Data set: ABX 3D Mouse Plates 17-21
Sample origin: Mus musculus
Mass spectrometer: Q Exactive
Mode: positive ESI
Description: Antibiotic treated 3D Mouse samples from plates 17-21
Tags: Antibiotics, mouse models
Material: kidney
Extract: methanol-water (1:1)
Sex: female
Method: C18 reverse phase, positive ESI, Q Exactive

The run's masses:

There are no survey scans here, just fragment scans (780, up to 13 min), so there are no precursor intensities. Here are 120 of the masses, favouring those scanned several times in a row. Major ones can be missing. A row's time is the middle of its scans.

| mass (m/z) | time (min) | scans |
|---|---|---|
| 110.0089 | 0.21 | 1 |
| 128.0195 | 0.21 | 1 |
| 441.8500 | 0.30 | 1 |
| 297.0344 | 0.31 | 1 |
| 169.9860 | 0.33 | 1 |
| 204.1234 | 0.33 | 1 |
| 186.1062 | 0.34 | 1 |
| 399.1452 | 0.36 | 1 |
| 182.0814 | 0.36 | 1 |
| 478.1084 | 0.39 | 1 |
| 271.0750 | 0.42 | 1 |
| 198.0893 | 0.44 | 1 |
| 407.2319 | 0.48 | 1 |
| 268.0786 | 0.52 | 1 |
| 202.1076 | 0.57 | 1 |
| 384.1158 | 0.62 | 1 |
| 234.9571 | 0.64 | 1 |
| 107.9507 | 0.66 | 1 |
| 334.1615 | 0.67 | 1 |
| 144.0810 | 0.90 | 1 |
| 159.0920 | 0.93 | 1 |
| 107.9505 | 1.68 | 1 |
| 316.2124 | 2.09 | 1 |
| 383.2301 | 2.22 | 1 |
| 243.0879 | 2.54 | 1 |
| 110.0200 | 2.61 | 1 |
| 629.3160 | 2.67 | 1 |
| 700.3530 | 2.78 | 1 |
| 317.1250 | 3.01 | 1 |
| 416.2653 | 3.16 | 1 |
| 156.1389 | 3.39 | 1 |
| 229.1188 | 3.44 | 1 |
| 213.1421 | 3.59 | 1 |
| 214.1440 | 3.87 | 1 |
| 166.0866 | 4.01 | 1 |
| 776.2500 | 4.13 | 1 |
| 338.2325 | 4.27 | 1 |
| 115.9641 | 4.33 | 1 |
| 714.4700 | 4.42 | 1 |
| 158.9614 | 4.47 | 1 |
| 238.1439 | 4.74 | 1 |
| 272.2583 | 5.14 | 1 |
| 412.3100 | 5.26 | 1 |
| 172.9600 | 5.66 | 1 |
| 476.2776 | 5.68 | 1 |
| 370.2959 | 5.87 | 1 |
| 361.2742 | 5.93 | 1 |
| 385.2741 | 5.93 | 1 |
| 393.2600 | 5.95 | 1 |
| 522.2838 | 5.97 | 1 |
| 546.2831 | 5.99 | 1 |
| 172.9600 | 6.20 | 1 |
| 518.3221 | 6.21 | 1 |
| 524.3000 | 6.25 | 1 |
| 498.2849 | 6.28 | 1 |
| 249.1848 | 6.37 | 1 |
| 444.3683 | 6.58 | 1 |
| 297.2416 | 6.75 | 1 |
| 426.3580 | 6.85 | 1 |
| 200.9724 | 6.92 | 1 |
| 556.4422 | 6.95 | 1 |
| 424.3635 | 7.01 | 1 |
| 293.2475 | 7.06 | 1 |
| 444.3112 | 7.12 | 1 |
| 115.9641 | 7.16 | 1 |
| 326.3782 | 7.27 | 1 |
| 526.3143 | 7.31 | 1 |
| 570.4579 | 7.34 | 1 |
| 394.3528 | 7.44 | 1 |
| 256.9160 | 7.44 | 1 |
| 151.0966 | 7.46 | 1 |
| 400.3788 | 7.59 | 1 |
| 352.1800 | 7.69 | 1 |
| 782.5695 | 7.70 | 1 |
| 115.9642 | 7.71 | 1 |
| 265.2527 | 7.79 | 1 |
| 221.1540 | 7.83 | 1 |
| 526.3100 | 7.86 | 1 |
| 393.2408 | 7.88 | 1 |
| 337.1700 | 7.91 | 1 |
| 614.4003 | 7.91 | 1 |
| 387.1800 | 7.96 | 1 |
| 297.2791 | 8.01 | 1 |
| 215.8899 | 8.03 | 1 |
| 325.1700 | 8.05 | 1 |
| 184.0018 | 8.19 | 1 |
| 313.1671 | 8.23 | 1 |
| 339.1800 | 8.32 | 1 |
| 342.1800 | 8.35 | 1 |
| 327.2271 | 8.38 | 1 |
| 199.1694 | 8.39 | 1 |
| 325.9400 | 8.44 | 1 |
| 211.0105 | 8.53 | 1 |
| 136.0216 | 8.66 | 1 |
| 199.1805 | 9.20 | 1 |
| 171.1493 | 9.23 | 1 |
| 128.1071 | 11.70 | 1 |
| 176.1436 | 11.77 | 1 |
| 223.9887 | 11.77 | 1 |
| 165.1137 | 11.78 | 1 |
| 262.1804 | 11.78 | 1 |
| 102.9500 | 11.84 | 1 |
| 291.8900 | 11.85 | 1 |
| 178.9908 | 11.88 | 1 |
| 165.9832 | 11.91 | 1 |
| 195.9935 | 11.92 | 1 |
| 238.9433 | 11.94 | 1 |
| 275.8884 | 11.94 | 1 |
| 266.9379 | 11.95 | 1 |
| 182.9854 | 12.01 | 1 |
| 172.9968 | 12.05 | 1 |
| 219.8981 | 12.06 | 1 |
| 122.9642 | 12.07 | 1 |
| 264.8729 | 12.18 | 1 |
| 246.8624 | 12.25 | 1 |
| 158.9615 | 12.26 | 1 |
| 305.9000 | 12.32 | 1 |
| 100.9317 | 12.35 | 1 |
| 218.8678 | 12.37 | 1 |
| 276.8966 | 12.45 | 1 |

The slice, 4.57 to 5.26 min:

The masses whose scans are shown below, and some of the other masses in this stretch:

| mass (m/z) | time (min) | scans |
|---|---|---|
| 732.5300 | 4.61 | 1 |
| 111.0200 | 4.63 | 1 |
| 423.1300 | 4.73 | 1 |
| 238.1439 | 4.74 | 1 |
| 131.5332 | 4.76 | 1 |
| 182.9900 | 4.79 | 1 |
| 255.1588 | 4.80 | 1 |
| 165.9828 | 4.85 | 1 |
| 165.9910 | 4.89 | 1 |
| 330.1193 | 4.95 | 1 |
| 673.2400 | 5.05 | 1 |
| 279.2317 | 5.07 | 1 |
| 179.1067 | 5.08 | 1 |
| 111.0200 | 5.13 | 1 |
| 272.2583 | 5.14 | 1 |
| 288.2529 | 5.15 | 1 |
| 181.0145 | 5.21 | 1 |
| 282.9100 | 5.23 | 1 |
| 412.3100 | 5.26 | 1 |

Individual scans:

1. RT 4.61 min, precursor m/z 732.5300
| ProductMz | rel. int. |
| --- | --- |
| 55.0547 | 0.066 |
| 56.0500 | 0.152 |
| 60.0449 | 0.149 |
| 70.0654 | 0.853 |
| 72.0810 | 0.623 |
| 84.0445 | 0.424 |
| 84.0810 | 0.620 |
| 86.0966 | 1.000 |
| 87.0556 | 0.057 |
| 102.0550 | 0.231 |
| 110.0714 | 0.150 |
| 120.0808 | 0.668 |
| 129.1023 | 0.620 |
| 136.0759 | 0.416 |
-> By mass alone: 136.0759 C8H10NO+, 129.1023 C6H13N2O+, 120.0808 C8H10N+, 110.0714 C5H8N3+, 102.0550 C4H8NO2+, 87.0556 C3H7N2O+, 86.0966 C5H12N+, 84.0810 C5H10N+, 84.0445 C4H6NO+, 72.0810 C4H10N+, 70.0654 C4H8N+, 60.0449 C2H6NO+, 56.0500 C3H6N+, 55.0547 C4H7+.

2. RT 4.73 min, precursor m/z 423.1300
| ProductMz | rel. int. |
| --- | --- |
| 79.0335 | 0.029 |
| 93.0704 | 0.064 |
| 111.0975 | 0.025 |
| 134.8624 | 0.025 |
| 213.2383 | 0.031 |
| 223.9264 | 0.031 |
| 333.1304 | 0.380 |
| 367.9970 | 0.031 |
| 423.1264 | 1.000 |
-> Tentative formulas, best first: C24H24ClN2OS+, score 0.10. By mass alone: 93.0704 C7H9+.

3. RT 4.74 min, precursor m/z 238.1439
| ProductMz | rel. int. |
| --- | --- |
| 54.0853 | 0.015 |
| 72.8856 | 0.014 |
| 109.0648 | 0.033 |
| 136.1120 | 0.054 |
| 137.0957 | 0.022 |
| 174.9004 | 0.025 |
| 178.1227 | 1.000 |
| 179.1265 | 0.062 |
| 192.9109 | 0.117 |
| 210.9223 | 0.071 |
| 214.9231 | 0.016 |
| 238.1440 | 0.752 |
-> C13H20NO3+; most likely C13H19NO3 as [M+H]+. No structure assigned. (p = 0.83).
Annotated peaks: 238.1440: C13H20NO3+ (precursor); 178.1227: C11H16NO+; 136.1120: C9H14N+

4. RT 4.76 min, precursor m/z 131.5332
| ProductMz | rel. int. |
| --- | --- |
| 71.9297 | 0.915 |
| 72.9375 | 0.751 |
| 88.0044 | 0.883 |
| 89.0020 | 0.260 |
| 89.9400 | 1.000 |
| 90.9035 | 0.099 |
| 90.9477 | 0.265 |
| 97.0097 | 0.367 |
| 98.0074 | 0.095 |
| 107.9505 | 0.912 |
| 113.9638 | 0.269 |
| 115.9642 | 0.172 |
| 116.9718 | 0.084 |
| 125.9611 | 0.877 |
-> Likely inorganic or metal-containing ion. (p = 0.80)

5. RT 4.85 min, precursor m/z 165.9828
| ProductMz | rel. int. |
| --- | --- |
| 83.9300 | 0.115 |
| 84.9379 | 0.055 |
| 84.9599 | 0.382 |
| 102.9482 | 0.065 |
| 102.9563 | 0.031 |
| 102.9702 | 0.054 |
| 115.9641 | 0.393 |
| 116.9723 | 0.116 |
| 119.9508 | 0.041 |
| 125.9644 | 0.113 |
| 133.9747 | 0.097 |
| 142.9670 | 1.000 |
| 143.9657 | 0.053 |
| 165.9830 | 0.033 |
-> Likely inorganic or metal-containing ion. (p = 0.80)

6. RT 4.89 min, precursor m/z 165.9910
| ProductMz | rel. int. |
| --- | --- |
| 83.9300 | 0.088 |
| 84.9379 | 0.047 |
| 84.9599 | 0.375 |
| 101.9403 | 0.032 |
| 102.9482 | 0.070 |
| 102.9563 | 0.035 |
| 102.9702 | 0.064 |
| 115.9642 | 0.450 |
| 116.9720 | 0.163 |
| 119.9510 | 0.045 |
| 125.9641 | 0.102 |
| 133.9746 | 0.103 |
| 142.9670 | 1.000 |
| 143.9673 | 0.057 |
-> Likely inorganic or metal-containing ion. (p = 0.80)

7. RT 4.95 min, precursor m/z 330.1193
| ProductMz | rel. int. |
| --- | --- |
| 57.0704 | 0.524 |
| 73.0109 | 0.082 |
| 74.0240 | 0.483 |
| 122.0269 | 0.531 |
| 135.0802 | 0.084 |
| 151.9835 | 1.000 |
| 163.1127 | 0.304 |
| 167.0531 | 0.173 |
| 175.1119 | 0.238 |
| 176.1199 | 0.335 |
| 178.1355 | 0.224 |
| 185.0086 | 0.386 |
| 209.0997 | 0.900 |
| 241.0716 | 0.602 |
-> Ion formula probably C15H24NO3S2+. (p = 0.64).
Annotated peaks: 241.0716: C12H17OS2+; 209.0997: C12H17OS+; 185.0086: C8H9OS2+; 178.1355: C12H18O+•; 176.1199: C12H16O+•; 175.1119: C12H15O+; 167.0531: C9H11OS+; 163.1127: C11H15O+; 151.9835: C3H6NO2S2+; 135.0802: C9H11O+; 122.0269: C3H8NO2S+; 74.0240: C2H4NO2+; 73.0109: C3H5S+; 57.0704: C4H9+

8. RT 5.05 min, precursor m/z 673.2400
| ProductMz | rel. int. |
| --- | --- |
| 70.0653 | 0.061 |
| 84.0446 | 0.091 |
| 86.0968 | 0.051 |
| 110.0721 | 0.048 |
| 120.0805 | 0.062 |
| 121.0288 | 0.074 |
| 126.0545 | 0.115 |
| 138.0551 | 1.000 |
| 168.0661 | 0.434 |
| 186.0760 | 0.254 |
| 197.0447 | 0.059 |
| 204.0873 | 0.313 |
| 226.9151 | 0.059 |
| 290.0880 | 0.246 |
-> Tentative formulas, best first: C36H37N2O11+, score 0.29. By mass alone: 168.0661 C8H10NO3+, 138.0551 C7H8NO2+, 120.0805 C8H10N+, 86.0968 C5H12N+, 84.0446 C4H6NO+, 70.0653 C4H8N+.

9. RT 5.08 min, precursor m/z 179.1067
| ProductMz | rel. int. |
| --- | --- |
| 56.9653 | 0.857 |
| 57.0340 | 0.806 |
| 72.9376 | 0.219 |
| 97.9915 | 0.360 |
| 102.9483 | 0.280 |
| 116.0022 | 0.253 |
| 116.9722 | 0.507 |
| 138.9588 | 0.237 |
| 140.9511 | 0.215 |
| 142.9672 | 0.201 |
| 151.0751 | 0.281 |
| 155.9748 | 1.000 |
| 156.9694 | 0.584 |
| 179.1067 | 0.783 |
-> Ion formula probably C11H15O2+. The call may need more than this one scan. Much of the strong signal is not assigned to this ion.

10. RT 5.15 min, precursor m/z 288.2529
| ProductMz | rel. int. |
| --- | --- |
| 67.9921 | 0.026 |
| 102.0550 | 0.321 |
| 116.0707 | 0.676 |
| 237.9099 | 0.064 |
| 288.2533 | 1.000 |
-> Tentatively 2-(dodecylamino)-3-hydroxybutanoic acid, CCCCCCCCCCCCNC(C(=O)O)C(C)O or a related isomer (C16H33NO3, [M+H]+). (p = 0.57).
Annotated peaks: 288.2533: C16H34NO3+ (precursor); 116.0707: C5H10NO2+; 102.0550: C4H8NO2+

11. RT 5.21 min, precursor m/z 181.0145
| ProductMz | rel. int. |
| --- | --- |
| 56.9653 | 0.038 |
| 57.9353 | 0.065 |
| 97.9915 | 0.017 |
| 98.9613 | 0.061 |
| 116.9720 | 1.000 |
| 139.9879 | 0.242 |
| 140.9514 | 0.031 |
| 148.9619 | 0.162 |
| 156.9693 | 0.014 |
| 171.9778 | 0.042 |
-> Likely inorganic or metal-containing ion. (p = 0.80)

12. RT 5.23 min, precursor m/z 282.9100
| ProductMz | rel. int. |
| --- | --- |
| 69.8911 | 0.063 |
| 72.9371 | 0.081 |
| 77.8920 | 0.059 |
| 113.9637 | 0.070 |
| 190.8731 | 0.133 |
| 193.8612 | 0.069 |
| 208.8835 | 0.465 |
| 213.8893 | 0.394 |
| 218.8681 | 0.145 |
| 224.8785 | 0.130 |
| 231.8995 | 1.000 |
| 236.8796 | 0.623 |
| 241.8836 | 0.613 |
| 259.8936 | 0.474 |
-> Likely inorganic or metal-containing ion. (p = 0.80)

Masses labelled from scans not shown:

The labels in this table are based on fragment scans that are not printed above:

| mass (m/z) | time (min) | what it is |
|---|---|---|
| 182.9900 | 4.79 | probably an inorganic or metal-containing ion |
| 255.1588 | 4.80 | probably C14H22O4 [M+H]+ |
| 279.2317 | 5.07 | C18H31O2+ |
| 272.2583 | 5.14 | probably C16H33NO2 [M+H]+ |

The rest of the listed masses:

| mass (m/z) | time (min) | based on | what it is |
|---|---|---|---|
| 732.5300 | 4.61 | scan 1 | unknown |
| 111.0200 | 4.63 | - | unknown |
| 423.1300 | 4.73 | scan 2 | unknown |
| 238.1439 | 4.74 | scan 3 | probably C13H19NO3 [M+H]+ |
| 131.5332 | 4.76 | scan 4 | probably an inorganic or metal-containing ion |
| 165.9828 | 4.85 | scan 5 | probably an inorganic or metal-containing ion |
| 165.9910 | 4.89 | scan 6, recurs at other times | probably an inorganic or metal-containing ion (perhaps background, or a peak's tail) |
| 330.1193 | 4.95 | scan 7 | tentatively C15H24NO3S2+ |
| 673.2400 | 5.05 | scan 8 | unknown |
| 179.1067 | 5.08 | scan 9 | tentatively C11H15O2+ (the spectrum may be mixed) |
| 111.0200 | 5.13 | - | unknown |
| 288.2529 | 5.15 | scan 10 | tentatively 2-(dodecylamino)-3-hydroxybutanoic acid or an isomer, C16H33NO3 [M+H]+ |
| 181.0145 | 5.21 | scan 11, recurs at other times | probably an inorganic or metal-containing ion (perhaps background, or a peak's tail) |
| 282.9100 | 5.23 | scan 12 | probably an inorganic or metal-containing ion |
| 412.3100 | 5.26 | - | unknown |